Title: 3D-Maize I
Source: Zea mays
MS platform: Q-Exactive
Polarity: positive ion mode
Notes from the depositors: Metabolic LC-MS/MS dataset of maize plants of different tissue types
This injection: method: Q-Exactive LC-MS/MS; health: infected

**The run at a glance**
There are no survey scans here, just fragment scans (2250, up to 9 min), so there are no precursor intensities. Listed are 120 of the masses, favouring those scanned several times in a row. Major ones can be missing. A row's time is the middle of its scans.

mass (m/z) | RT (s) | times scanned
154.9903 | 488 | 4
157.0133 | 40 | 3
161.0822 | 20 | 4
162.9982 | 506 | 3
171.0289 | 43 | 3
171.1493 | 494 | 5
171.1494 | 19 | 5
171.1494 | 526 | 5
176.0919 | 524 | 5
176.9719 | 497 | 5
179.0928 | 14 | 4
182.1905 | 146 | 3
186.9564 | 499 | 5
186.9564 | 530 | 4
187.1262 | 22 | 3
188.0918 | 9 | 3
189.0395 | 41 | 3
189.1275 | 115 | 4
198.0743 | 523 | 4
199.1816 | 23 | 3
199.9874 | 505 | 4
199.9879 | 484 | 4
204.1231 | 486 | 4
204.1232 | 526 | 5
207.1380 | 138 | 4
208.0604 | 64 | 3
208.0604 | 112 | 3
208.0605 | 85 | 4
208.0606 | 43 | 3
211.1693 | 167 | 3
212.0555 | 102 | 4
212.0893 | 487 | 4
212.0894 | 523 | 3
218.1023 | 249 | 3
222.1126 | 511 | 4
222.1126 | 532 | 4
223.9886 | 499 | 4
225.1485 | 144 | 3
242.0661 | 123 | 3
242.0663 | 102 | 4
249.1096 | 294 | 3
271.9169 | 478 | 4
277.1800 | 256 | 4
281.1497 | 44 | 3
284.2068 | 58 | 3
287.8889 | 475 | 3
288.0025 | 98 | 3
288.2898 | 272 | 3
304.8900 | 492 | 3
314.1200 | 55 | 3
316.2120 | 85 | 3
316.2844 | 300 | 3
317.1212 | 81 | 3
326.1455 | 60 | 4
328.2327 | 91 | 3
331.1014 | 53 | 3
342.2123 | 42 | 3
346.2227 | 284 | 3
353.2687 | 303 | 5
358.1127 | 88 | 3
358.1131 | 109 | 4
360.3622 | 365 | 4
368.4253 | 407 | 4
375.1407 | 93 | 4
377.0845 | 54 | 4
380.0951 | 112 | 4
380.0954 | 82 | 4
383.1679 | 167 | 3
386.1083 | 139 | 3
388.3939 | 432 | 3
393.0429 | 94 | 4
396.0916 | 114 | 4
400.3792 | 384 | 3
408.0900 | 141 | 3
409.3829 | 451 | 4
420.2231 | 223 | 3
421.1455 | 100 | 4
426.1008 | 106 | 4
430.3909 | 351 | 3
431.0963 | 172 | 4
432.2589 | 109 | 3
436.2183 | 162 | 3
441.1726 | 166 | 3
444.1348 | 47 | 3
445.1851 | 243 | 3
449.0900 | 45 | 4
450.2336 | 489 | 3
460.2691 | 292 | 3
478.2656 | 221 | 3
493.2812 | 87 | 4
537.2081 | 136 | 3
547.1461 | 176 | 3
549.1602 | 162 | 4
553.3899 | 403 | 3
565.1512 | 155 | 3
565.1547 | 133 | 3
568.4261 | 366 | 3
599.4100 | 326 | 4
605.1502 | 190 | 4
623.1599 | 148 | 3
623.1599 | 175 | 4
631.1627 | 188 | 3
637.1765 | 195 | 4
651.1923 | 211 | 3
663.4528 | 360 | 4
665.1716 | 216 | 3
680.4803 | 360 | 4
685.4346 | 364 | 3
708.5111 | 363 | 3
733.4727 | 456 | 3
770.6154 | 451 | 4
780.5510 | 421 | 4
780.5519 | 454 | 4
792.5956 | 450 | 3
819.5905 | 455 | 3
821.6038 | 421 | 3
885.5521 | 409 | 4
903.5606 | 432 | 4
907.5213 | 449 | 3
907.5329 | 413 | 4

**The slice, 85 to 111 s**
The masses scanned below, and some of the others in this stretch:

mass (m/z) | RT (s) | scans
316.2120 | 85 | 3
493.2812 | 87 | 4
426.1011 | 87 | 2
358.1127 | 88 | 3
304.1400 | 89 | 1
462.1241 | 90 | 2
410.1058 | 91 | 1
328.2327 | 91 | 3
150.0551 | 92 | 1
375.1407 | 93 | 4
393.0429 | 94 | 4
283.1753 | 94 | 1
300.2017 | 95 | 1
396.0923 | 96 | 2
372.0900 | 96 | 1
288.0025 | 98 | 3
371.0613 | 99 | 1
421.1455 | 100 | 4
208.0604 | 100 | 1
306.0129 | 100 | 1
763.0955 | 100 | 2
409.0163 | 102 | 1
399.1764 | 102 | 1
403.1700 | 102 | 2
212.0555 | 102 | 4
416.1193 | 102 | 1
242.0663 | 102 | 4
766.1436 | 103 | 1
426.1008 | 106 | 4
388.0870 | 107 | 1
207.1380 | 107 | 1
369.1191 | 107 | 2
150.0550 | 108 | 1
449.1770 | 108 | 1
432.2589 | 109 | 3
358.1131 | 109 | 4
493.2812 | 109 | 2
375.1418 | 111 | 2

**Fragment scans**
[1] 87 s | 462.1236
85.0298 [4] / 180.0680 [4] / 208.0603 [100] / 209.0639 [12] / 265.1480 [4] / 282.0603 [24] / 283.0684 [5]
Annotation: Tentative composition C18H24NO13+. Estimated probability 0.57.
Peak assignments: m/z 208.0603 C10H10NO4+; m/z 282.0603 C12H12NO7+

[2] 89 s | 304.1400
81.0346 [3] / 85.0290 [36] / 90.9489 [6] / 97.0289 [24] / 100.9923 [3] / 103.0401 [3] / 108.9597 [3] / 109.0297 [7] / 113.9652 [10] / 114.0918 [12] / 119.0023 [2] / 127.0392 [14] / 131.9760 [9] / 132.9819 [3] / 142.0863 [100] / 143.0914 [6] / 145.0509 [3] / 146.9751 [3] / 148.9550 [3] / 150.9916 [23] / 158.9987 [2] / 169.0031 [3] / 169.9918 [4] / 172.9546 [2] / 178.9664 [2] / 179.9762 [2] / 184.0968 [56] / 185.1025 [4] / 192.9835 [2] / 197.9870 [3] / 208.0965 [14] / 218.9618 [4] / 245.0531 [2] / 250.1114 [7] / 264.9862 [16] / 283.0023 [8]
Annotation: Likely formula C13H21NO7 ([M+H]+, ion C13H22NO7+). A better scan would help confirm this. Estimated probability 0.73.
Peak assignments: m/z 85.0290 C4H5O2+; m/z 97.0289 C5H5O2+; m/z 114.0918 C6H12NO+; m/z 127.0392 C6H7O3+; m/z 142.0863 C7H12NO2+; m/z 184.0968 C9H14NO3+; m/z 208.0965 C11H14NO3+

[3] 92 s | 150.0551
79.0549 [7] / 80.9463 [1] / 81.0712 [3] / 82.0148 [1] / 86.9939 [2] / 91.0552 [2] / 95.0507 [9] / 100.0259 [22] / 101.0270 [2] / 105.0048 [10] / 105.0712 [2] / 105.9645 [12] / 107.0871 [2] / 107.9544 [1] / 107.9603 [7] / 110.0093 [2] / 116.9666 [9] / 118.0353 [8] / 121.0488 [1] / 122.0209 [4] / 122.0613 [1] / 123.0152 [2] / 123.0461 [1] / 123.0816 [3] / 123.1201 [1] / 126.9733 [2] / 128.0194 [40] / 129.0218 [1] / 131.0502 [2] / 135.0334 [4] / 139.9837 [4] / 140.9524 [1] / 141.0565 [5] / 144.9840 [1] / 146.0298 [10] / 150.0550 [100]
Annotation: Ion formula C8H8NO2+; adduct and structure open. May be an in-source fragment.

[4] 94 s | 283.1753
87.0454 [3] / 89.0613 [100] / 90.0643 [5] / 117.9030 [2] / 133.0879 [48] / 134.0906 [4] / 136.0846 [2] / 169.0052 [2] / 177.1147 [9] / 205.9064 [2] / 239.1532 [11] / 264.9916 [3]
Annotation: Ion formula C12H27O7+; adduct and structure open. A better scan would help confirm this. Some main peaks are unassigned, so the spectrum may be mixed.

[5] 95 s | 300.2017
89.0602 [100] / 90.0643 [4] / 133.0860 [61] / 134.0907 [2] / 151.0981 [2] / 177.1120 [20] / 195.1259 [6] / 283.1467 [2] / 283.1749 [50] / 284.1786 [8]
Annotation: Best structure, with high confidence: Hexaethylene glycol, OCCOCCOCCOCCOCCOCCO (C12H26O7, [M+NH4]+). Estimated probability 0.94.
Peak assignments: m/z 89.0602 C4H9O2+ (*CCOCCO); m/z 133.0860 C6H13O3+ (*CCOCCOCCO); m/z 283.1749 C12H27O7+ loss of NH3
Ranked candidates for C12H26O7 [M+NH4]+: Hexaethylene glycol, OCCOCCOCCOCCOCCOCCO, p=0.94; not listed, p=0.06

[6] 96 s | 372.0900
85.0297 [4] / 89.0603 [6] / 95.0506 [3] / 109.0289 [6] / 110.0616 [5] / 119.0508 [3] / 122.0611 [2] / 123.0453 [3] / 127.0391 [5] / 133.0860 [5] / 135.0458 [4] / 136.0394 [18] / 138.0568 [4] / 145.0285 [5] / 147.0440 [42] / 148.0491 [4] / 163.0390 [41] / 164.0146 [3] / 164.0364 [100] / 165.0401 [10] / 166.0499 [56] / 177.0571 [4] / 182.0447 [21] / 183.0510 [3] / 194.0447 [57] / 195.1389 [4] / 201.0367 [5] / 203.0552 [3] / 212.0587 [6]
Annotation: Tentative composition C15H18NO10+. Estimated probability 0.51.
Peak assignments: m/z 89.0603 C4H9O2+; m/z 109.0289 C6H5O2+; m/z 127.0391 C6H7O3+; m/z 133.0860 C6H13O3+; m/z 136.0394 C7H6NO2+; m/z 145.0285 C9H5O2+; m/z 147.0440 C9H7O2+; m/z 163.0390 C9H7O3+; m/z 166.0499 C8H8NO3+; m/z 182.0447 C8H8NO4+; m/z 194.0447 C9H8NO4+

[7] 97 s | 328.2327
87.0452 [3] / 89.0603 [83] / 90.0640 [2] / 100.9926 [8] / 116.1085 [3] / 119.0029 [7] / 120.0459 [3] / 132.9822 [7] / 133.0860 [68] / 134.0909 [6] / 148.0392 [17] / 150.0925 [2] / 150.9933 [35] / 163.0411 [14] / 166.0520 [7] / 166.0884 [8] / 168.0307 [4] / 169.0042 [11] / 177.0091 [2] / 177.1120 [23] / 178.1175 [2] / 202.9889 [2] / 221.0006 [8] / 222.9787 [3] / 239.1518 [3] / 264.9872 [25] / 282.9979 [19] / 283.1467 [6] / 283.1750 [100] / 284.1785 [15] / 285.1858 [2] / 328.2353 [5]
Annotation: Likely formula C14H30O7 ([M+NH4]+, ion C14H34NO7+). Estimated probability 0.83.
Peak assignments: m/z 89.0603 C4H9O2+; m/z 133.0860 C6H13O3+; m/z 177.1120 C8H17O4+; m/z 283.1750 C12H27O7+ loss of C2H7N; m/z 328.2353 C14H34NO7+ (precursor)
Ranked candidates for C14H30O7 [M+NH4]+: CCOCCOCCOCCOCCOCCOCCO, p=0.18; CCC(O)COCCOCCOCCOCCOCCO, p=0.06; not listed, p=0.76

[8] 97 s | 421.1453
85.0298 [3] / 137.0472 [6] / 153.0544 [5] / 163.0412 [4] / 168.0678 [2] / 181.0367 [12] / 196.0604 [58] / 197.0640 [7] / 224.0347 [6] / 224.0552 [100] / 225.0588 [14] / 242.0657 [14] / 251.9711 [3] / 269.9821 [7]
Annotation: Likely COc1ccc2c(c1OC)OC(OC1OC(CO)C(O)C(O)C1O)C(=O)N2O or a close isomer (C16H21NO11, [M+NH4]+). Estimated probability 0.72. Likely class: Organooxygen compounds.
Peak assignments: m/z 153.0544 C8H9O3+; m/z 181.0367 C8H7NO4+•; m/z 196.0604 C9H10NO4+; m/z 224.0552 C10H10NO5+; m/z 242.0657 C10H12NO6+

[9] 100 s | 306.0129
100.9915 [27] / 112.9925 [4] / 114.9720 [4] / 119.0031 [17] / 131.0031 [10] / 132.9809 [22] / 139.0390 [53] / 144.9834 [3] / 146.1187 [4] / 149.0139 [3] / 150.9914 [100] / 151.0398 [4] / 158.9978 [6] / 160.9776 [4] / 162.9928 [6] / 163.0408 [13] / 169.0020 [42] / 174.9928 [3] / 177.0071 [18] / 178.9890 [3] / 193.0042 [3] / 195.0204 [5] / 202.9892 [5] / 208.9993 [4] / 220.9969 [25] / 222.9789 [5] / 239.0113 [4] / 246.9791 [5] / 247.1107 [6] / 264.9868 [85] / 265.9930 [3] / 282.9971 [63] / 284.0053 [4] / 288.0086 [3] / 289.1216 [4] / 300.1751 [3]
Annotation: Likely calcium adduct ion: CaC9H11N2O6Na+. Estimated probability 0.63.

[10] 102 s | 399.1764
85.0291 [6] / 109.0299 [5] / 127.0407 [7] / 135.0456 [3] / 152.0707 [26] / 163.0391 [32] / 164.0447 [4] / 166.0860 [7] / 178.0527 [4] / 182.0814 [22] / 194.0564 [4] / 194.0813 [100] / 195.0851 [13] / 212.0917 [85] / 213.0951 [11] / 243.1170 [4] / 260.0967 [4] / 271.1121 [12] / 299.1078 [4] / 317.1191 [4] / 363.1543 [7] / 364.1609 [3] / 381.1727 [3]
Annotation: Likely formula C18H26N2O8 ([M+H]+, ion C18H27N2O8+). Estimated probability 0.71.
Peak assignments: m/z 85.0291 C4H5O2+; m/z 152.0707 C8H10NO2+; m/z 163.0391 C9H7O3+; m/z 166.0860 C9H12NO2+; m/z 182.0814 C9H12NO3+; m/z 194.0813 C10H12NO3+; m/z 212.0917 C10H14NO4+; m/z 363.1543 C18H23N2O6+ loss of 2 H2O

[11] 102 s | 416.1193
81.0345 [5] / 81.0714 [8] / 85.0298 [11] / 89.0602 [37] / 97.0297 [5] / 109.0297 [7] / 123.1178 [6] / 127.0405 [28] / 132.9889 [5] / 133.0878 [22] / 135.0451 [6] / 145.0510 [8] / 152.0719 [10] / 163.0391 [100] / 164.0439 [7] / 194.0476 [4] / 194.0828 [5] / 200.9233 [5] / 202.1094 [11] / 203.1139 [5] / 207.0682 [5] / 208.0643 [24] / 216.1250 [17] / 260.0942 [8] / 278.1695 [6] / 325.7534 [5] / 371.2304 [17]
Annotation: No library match. No formula scored well. Small ions: 123.1178 C9H15+, 89.0602 C4H9O2+. Possible markers: 89.0602 (polyethylene glycol unit).

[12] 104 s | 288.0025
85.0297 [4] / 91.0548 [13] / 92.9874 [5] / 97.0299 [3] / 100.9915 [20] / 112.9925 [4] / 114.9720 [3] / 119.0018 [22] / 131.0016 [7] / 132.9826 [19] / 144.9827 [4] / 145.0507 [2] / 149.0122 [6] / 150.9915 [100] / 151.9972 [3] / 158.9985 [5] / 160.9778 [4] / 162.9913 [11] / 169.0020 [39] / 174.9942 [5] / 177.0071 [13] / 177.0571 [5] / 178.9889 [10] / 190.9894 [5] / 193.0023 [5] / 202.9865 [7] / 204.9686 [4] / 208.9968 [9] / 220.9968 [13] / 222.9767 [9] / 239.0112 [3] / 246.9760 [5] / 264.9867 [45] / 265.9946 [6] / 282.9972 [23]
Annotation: Likely calcium adduct ion: CaC9H9N2O5Na+. Estimated probability 0.73.

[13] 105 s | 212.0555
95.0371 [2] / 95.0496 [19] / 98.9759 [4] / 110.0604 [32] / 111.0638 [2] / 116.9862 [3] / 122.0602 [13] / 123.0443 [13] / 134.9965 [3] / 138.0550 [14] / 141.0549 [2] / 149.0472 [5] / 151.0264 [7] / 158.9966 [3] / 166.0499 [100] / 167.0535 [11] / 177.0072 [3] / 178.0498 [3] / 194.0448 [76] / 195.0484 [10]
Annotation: Likely DIMBOA, COc1ccc2c(c1)OC(O)C(=O)N2O (C9H9NO5, [M+H]+). Estimated probability 0.79.
Peak assignments: m/z 95.0496 C6H7O+; m/z 110.0604 C6H8NO+; m/z 122.0602 C7H8NO+ loss of C2H2O4; m/z 123.0443 C7H7O2+ loss of C2H3NO3; m/z 138.0550 C7H8NO2+ loss of C2H2O3; m/z 166.0499 C8H8NO3+ loss of CH2O2; m/z 194.0448 C9H8NO4+ loss of H2O
Ranked candidates for C9H9NO5 [M+H]+: DIMBOA, COc1ccc2c(c1)OC(O)C(=O)N2O, p=0.79; not listed, p=0.21

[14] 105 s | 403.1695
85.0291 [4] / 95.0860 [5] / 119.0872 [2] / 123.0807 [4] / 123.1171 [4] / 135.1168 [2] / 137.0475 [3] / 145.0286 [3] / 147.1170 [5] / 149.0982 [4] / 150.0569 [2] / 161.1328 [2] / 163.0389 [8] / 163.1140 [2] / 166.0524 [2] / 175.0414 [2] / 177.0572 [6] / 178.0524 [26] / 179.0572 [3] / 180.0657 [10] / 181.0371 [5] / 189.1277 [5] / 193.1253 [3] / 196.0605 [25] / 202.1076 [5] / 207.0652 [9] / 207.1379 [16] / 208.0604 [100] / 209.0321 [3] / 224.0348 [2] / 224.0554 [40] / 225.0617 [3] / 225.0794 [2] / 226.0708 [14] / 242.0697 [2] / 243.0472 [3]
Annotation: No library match. Formula candidates: C17H27N2O9+, score 0.08.

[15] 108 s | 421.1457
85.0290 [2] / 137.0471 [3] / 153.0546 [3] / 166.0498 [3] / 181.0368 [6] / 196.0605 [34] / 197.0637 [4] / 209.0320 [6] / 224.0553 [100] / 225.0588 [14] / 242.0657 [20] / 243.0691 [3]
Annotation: Likely COc1ccc2c(c1OC)OC(OC1OC(CO)C(O)C(O)C1O)C(=O)N2O or a close isomer (C16H21NO11, [M+NH4]+). Estimated probability 0.72. Likely class: Organooxygen compounds.
Peak assignments: m/z 196.0605 C9H10NO4+; m/z 224.0553 C10H10NO5+; m/z 242.0657 C10H12NO6+

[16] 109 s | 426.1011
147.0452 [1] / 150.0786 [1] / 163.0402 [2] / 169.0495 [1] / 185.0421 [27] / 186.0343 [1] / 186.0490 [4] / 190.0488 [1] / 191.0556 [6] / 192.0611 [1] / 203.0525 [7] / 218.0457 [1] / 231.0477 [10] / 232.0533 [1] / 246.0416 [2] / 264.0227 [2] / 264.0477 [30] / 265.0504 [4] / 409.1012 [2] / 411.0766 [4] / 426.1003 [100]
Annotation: Likely formula C16H21NO11 ([M+Na]+, ion C16H21NNaO11+). Estimated probability 0.80.
Peak assignments: m/z 163.0402 C9H7O3+; m/z 185.0421 C6H10NaO5+; m/z 191.0556 C7H11O6+; m/z 203.0525 C6H12NaO6+; m/z 231.0477 C7H12NaO7+; m/z 264.0477 C10H11NNaO6+; m/z 411.0766 C15H18NNaO11+•; m/z 426.1003 C16H21NNaO11+ (precursor)

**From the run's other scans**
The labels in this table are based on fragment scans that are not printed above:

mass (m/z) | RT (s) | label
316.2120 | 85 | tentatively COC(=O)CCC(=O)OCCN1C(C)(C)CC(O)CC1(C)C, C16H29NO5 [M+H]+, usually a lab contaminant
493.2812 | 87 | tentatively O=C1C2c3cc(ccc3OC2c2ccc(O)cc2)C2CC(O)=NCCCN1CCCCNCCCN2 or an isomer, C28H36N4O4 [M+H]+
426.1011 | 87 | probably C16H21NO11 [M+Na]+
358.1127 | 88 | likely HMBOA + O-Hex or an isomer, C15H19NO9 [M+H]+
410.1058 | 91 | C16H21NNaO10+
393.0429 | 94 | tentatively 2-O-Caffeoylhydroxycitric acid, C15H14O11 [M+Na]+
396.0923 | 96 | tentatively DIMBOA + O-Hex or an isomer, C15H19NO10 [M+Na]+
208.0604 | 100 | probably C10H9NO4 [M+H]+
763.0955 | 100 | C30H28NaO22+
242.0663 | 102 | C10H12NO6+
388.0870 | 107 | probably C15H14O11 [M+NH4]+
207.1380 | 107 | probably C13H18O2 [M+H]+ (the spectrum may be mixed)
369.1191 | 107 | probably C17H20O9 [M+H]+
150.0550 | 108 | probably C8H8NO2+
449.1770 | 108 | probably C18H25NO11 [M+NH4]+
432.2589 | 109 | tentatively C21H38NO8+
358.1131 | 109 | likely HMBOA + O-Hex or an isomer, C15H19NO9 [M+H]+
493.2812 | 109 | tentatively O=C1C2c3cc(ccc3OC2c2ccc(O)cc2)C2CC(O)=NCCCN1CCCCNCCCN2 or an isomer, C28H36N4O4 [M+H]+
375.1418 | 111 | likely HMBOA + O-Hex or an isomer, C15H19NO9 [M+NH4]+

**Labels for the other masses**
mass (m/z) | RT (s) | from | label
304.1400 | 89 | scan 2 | probably C13H21NO7 [M+H]+
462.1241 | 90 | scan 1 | tentatively C18H24NO13+
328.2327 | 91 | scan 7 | probably C14H30O7 [M+NH4]+
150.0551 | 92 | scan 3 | probably C8H8NO2+
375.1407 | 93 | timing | probably [M+NH4]+ of the molecule that gives 358.1127 (likely HMBOA + O-Hex or an isomer)
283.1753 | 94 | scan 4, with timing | probably [M+H]+ of the molecule that gives 300.2017 (Hexaethylene glycol), usually a lab contaminant
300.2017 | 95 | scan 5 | Hexaethylene glycol, C12H26O7 [M+NH4]+, usually a lab contaminant
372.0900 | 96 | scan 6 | tentatively C15H18NO10+
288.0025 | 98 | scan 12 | probably a calcium adduct ion
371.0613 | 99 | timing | probably [M+H]+ of the molecule that gives 393.0429 (tentatively 2-O-Caffeoylhydroxycitric acid)
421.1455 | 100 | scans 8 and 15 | likely COc1ccc2c(c1OC)OC(OC1OC(CO)C(O)C(O)C1O)C(=O)N2O or an isomer, C16H21NO11 [M+NH4]+
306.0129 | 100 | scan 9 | probably a calcium adduct ion
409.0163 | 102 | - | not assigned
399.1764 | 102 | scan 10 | probably C18H26N2O8 [M+H]+
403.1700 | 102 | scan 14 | not assigned
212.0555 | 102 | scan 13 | likely DIMBOA, C9H9NO5 [M+H]+
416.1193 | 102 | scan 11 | not assigned
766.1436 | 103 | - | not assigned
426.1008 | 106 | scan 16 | probably C16H21NO11 [M+Na]+

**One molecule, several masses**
- At 88 s, 2 masses probably come from one molecule, likely HMBOA + O-Hex or an isomer (C15H19NO9): 358.1127 [M+H]+ and 375.1407 [M+NH4]+.
- At 94 s, 2 masses probably come from one molecule, tentatively 2-O-Caffeoylhydroxycitric acid (C15H14O11): 393.0429 [M+Na]+ and 371.0613 [M+H]+.
- At 95 s, 2 masses probably come from one molecule, Hexaethylene glycol (C12H26O7), usually a lab contaminant: 300.2017 [M+NH4]+ and 283.1753 [M+H]+.